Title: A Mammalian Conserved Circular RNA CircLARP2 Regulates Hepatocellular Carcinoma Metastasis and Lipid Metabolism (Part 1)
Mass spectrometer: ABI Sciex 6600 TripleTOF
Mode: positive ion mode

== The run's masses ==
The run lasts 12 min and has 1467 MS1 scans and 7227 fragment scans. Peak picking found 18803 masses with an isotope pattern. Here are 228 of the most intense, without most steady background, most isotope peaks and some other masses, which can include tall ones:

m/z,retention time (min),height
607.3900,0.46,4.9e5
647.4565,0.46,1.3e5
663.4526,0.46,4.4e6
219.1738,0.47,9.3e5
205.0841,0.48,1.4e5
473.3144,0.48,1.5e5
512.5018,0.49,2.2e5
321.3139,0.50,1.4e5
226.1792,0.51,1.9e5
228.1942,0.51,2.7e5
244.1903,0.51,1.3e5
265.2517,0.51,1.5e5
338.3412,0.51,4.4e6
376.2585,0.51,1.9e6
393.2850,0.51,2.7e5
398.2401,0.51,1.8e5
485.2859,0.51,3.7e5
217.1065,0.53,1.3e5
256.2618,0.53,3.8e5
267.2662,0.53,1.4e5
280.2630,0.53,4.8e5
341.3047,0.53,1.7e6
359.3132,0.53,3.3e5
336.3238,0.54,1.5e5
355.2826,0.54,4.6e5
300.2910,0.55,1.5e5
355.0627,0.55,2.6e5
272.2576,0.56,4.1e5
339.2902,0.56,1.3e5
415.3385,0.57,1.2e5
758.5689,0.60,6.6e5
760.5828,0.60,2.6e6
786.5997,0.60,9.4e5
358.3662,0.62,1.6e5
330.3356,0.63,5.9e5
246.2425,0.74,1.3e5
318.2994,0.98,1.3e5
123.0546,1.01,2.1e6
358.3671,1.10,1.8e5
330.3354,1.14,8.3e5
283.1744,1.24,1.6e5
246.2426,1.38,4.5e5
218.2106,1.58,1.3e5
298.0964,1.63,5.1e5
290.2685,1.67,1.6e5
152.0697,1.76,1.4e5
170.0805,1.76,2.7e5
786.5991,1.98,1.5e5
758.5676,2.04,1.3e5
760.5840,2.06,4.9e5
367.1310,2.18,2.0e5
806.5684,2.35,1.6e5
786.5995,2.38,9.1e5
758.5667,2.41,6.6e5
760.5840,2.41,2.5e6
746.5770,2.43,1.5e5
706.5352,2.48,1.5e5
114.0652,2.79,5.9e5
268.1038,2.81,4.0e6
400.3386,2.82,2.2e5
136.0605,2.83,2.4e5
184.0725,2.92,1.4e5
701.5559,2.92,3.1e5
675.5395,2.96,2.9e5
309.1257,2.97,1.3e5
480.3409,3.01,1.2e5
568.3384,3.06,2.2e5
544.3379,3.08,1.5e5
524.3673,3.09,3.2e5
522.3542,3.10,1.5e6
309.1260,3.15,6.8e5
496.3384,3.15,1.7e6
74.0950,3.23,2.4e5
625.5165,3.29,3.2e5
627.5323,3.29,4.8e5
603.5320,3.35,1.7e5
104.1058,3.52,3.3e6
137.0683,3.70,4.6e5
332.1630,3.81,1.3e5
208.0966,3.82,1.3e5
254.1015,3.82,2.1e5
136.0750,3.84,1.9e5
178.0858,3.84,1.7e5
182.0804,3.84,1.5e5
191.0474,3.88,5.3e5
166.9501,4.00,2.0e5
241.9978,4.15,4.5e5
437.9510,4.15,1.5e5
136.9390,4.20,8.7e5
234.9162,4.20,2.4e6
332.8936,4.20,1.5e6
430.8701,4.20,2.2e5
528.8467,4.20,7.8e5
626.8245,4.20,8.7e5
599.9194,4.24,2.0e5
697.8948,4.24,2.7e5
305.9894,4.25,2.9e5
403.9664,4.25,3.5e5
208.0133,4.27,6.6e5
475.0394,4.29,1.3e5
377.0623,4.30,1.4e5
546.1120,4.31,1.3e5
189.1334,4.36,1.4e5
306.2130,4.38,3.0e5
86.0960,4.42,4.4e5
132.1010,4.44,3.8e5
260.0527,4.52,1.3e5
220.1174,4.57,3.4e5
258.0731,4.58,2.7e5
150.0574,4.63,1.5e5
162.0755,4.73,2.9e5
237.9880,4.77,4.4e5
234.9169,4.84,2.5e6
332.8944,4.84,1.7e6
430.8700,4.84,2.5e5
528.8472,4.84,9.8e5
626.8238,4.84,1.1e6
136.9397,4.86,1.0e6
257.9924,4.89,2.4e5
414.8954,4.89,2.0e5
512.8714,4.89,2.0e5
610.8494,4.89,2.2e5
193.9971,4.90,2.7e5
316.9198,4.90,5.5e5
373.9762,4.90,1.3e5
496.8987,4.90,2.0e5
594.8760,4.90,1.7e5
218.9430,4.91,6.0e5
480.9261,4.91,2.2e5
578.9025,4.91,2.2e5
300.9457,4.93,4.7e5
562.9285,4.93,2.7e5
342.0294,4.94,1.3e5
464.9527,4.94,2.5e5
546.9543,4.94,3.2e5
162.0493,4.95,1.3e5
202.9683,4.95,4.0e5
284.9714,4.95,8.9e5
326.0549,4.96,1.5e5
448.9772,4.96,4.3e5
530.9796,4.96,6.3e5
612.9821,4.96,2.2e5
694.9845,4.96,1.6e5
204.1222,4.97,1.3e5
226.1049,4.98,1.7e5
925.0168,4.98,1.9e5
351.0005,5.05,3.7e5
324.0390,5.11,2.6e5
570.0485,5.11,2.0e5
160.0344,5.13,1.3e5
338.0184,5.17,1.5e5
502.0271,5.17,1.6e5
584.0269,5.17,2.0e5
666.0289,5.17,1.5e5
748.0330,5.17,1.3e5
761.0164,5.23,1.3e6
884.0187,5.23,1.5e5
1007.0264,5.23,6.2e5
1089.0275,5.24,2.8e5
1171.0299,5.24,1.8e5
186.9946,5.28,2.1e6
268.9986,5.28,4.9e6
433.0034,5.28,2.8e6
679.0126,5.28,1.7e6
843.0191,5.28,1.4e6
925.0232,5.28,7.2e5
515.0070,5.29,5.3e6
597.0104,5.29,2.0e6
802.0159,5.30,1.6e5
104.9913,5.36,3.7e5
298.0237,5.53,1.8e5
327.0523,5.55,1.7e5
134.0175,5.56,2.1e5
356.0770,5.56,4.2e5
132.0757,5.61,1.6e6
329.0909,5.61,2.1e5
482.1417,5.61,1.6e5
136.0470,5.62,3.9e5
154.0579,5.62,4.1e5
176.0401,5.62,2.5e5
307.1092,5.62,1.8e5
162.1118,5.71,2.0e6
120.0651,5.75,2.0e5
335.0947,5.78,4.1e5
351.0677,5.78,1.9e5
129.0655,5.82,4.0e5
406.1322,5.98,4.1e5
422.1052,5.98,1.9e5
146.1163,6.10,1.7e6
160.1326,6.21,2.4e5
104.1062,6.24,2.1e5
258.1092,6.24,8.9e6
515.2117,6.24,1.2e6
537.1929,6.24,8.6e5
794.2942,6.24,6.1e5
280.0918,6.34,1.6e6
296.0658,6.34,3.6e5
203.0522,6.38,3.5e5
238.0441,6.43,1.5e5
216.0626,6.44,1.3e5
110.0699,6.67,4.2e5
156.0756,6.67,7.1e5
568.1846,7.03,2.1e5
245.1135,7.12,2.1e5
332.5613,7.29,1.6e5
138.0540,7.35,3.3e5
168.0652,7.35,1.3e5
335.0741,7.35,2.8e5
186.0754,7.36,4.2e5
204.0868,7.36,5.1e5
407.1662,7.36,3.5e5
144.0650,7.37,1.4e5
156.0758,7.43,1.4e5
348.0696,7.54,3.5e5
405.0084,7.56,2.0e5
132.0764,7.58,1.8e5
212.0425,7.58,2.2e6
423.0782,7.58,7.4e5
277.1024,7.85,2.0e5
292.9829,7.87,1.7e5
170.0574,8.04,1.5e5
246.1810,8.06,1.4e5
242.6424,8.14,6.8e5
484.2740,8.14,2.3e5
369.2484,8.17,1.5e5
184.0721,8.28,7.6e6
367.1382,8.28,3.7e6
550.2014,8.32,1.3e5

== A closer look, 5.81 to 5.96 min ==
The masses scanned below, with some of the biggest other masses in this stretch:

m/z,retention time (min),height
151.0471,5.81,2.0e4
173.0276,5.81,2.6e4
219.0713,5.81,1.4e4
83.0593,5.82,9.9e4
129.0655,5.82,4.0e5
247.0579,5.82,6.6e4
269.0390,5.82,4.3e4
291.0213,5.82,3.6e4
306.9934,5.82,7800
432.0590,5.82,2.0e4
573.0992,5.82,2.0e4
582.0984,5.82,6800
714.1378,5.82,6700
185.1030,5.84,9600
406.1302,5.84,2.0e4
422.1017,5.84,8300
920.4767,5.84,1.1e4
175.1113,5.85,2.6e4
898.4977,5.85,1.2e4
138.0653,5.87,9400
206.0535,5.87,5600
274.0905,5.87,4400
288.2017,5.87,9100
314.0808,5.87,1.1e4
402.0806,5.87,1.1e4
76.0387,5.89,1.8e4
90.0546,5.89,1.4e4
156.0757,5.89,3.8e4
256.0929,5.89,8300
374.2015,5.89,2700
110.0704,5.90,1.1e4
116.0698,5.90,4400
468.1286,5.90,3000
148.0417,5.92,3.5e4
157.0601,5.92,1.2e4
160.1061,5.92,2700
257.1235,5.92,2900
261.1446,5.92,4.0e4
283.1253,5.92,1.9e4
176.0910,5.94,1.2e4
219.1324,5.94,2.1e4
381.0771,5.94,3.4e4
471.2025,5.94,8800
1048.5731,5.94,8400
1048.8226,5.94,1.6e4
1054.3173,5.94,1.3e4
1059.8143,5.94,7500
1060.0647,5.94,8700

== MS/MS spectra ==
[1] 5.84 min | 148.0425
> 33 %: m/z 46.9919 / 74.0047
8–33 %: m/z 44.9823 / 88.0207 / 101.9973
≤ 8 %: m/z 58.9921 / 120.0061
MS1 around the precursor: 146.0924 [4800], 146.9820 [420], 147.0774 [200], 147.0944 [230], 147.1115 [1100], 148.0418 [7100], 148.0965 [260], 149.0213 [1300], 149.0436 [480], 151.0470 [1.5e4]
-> Tentative composition C5H10NO2S+. This spectrum alone may not be enough to confirm it. (p = 0.77).
Fragment ions:
88.0207 = C3H6NS+
74.0047 = C2H4NS+

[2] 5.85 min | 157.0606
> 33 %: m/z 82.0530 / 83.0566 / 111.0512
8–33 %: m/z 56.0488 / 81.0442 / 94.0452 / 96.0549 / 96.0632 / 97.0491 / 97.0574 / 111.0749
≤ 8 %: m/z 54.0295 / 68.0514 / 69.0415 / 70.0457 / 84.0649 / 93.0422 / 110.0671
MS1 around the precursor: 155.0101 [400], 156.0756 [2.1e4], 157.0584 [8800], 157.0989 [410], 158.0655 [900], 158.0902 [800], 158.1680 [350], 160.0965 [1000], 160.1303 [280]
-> Tentative composition C6H9N2O3+. This spectrum alone may not be enough to confirm it.

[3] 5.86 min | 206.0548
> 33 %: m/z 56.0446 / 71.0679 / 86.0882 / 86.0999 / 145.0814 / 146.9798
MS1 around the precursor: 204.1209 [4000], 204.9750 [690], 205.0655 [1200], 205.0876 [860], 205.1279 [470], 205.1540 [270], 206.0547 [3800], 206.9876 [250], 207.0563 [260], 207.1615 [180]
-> The ion is C5H14NNaO4P+. Another ion of the same compound would help confirm this. Much of the strong signal is not assigned to this ion.

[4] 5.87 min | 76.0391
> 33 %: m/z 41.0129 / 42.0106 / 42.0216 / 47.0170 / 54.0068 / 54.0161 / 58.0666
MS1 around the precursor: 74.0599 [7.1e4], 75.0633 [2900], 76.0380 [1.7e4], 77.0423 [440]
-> Tentative composition C2H6NO2+. Much of the strong signal is not assigned to this ion.

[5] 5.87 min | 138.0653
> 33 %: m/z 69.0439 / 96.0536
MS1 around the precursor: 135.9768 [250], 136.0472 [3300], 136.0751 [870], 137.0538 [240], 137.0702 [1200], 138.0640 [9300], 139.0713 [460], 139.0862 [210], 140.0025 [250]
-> Tentative composition C6H8N3O+. This scan alone may not settle the call. (p = 0.85).
Fragment ions:
69.0439 = C3H5N2+
Structure candidates for C6H7N3O [M+H]+, most likely first:
N-pyrimidin-2-ylacetamide, CC(=O)Nc1ncccn1 10%
N-pyridazin-4-ylacetamide, CC(=O)Nc1ccnnc1 5%
N-pyrimidin-4-ylacetamide, CC(=O)Nc1ccncn1 4%
other 81%

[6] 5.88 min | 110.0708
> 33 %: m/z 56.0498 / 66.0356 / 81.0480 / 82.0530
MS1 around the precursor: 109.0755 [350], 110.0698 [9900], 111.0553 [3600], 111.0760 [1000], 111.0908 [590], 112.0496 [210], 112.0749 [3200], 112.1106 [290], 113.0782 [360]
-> C5H8N3+; most likely C5H7N3 as [M+H]+. No structure assigned. (p = 0.84).
Fragment ions:
56.0498 = C3H6N+
Structure candidates for C5H7N3 [M+H]+, most likely first:
pyridine-2,5-diamine, Nc1ccc(N)nc1 19%
4-Aminomethylpyrimidine, NCc1ccncn1 4%
other 77%

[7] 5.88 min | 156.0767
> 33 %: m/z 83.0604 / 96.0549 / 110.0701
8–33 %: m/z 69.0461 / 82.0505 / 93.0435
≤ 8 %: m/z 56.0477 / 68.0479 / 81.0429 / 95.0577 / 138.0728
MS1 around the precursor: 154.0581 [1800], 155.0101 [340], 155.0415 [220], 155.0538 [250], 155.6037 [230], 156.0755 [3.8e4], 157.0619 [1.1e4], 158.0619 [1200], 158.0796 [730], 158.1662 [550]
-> The ion is C6H10N3O2+. (p = 1.00).
Fragment ions:
110.0701 = C5H8N3+
96.0549 = C4H6N3+
93.0435 = C5H5N2+
83.0604 = C4H7N2+

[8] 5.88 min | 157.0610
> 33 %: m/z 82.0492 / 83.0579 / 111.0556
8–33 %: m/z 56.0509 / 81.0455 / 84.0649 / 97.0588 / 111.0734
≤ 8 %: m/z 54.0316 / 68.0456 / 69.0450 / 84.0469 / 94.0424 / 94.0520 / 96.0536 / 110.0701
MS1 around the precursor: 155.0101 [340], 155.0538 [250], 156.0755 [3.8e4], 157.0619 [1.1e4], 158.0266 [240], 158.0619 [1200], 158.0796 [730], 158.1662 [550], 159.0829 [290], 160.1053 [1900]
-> The ion is C6H9N2O3+. This scan alone may not settle the call.

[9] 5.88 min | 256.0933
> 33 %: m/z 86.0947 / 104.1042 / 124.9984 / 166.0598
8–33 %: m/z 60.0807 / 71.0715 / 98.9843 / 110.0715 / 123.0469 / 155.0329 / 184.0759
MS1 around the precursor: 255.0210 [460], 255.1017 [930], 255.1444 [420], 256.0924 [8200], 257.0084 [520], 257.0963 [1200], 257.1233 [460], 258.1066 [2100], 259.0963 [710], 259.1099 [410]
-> Tentative composition C8H19NO6P+.

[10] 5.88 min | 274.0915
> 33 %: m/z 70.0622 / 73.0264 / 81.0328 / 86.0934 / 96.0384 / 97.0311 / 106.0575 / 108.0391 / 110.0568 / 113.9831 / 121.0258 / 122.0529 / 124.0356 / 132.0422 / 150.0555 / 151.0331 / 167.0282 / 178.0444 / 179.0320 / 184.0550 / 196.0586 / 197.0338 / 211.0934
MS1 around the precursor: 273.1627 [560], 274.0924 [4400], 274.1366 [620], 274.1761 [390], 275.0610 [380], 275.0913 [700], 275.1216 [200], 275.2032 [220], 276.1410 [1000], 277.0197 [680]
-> Tentative composition C11H16NO7+. This spectrum alone may not be enough to confirm it. Much of the strong signal is not assigned to this ion.

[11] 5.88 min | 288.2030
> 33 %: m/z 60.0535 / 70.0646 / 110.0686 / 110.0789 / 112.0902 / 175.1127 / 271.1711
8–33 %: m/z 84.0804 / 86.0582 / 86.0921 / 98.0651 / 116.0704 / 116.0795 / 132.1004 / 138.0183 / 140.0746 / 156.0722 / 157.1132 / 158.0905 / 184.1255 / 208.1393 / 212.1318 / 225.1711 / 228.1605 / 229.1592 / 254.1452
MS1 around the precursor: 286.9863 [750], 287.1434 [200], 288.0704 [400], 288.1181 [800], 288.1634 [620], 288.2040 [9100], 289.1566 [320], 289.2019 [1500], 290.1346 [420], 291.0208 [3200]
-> Tentatively CCC(C)C(NC(=O)C(N)CCCN=C(N)N)C(=O)O or a related isomer (C12H25N5O3, [M+H]+). Much of the strong signal is not assigned to this ion.

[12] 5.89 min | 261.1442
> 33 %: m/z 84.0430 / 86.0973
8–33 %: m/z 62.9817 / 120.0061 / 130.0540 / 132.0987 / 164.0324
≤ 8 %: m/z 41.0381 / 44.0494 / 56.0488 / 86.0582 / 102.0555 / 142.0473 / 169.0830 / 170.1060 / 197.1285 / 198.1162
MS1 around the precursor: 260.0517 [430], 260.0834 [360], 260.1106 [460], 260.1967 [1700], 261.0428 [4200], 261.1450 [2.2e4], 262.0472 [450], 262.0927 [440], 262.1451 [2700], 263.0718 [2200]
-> Likely gamma-Glutamylleucine, CC(C)CC(NC(=O)CCC(N)C(=O)O)C(=O)O or a close isomer (C11H20N2O5, [M+H]+). (p = 0.85).
Fragment ions:
102.0555 = C4H8NO2+
86.0973 = C5H12N+
84.0430 = C4H6NO+
Structure candidates for C11H20N2O5 [M+H]+, most likely first:
gamma-Glutamylleucine, CC(C)CC(NC(=O)CCC(N)C(=O)O)C(=O)O 45%
gamma-Glu-Ile, CCC(C)C(NC(=O)CCC(N)C(=O)O)C(=O)O 5%
CC(C)CC(NC(CCC(N)=O)C(=O)O)C(=O)O 4%
Glu-Leu, CC(C)CC(NC(=O)C(N)CCC(=O)O)C(=O)O 3%
other 43%

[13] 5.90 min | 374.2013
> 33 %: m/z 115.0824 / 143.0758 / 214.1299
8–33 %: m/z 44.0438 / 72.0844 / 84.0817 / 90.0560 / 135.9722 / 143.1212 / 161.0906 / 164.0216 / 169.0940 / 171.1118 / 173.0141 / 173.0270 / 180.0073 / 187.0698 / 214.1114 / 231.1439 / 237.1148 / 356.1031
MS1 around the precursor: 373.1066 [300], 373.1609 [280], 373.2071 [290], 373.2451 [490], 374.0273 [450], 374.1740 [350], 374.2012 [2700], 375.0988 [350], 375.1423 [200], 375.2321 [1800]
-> Tentative composition C15H28N5O6+. This scan alone may not settle the call. Much of the strong signal is not assigned to this ion.

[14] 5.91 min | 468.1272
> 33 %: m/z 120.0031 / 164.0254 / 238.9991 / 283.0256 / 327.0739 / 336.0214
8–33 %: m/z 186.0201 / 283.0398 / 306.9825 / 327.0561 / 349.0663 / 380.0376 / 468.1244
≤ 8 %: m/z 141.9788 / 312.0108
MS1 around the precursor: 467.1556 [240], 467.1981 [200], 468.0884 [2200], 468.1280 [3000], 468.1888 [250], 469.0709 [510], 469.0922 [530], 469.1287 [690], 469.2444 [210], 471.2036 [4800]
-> No formula scored well. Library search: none. The spectrum may be mixed.

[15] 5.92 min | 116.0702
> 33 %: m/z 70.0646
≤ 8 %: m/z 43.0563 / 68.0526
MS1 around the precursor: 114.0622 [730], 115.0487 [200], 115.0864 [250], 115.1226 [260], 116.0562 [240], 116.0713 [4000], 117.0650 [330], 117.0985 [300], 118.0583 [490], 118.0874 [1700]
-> Likely Proline, O=C(O)C1CCCN1 or a close isomer (C5H9NO2, [M+H]+). (p = 0.80). Class: Carboxylic acids and derivatives.
Fragment ions:
70.0646 = C4H8N+
Structure candidates for C5H9NO2 [M+H]+, most likely first:
Proline, O=C(O)C1CCCN1 47%
other 53%

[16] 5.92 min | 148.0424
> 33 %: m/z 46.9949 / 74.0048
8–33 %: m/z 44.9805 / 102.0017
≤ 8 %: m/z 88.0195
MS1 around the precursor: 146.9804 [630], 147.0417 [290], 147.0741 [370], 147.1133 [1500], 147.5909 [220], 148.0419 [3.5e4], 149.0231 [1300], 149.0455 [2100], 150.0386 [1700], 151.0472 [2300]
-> The ion is C5H10NO2S+. (p = 0.99). Class: Carboxylic acids and derivatives.
Fragment ions:
102.0017 = C3H4NOS+
74.0048 = C2H4NS+
46.9949 = CH3S+
44.9805 = CHS+

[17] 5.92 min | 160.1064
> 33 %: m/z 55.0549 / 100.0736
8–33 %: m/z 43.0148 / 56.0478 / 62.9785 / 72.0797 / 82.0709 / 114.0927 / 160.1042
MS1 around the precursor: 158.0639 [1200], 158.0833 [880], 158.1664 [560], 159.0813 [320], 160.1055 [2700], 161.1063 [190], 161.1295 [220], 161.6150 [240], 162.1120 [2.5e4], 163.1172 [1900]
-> The ion is C6H14N3O2+. This scan alone may not settle the call.

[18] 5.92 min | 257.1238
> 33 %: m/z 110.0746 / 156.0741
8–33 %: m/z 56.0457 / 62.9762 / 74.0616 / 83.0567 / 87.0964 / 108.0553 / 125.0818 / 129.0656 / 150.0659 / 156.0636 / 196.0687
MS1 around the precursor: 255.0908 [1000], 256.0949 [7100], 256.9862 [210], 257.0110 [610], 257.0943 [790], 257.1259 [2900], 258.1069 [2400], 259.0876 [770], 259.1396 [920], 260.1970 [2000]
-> The ion is C10H17N4O4+. Another ion of the same compound would help confirm this. Much of the strong signal is not assigned to this ion.

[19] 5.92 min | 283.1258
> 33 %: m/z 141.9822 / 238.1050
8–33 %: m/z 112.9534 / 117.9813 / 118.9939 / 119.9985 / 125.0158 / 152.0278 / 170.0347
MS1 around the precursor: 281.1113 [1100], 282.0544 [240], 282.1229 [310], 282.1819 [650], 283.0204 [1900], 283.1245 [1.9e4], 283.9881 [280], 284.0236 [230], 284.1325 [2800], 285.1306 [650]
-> Comes out with scan 12, and together they fit one molecule, C11H20N2O5, as [M+H]+ there and [M+Na]+ here. The ion is then C11H20N2NaO5+.

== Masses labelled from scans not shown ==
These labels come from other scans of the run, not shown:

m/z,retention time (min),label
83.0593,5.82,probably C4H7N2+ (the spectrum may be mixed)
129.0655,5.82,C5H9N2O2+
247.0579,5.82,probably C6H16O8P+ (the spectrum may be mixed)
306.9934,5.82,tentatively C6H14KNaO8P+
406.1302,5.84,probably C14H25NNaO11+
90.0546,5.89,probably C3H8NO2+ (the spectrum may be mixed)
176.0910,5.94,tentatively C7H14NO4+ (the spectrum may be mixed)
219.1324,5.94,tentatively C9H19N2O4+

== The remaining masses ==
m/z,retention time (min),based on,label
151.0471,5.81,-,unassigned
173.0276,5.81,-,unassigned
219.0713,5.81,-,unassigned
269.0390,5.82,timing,probably [M+Na]+ of the molecule that gives 247.0579 (C6H15O8P)
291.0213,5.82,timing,probably [M+2Na-H]+ of the molecule that gives 247.0579 (C6H15O8P)
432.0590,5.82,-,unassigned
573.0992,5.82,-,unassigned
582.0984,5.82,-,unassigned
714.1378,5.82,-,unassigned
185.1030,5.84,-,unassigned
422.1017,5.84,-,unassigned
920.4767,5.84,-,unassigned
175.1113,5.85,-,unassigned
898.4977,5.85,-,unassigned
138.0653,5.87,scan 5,tentatively C6H8N3O+
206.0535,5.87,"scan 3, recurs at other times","probably C5H14NNaO4P+ (the spectrum may be mixed) (perhaps background, or a peak's tail)"
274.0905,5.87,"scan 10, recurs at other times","tentatively C11H16NO7+ (the spectrum may be mixed) (perhaps background, or a peak's tail)"
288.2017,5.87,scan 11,"tentatively CCC(C)C(NC(=O)C(N)CCCN=C(N)N)C(=O)O or an isomer, C12H25N5O3 [M+H]+ (the spectrum may be mixed)"
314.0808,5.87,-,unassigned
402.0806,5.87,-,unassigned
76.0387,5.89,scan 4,tentatively C2H6NO2+ (the spectrum may be mixed)
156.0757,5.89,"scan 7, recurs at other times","C6H10N3O2+ (perhaps background, or a peak's tail)"
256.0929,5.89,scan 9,tentatively C8H19NO6P+
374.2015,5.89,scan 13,tentatively C15H28N5O6+ (the spectrum may be mixed)
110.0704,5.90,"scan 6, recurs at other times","probably C5H7N3 [M+H]+ (perhaps background, or a peak's tail)"
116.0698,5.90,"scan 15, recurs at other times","likely Proline or an isomer, C5H9NO2 [M+H]+ (perhaps background, or a peak's tail)"
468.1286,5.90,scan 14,unassigned
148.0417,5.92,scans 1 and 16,tentatively C5H10NO2S+
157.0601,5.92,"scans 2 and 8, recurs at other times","tentatively C6H9N2O3+ (perhaps background, or a peak's tail)"
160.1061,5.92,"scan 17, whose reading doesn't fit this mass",unassigned
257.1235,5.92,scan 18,probably C10H17N4O4+ (the spectrum may be mixed)
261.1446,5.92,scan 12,"likely gamma-Glutamylleucine or an isomer, C11H20N2O5 [M+H]+"
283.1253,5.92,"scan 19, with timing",probably [M+Na]+ of the molecule that gives 261.1446 (likely gamma-Glutamylleucine or an isomer)
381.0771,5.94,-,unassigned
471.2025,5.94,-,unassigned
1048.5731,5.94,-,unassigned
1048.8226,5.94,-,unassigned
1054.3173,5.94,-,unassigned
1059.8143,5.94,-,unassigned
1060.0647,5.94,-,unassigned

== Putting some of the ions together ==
- At 5.82 min, 3 masses probably come from one molecule, C6H15O8P: 247.0579 [M+H]+, 269.0390 [M+Na]+ and 291.0213 [M+2Na-H]+.
- At 5.92 min, 2 masses probably come from one molecule, likely gamma-Glutamylleucine or an isomer (C11H20N2O5): 261.1446 [M+H]+ and 283.1253 [M+Na]+.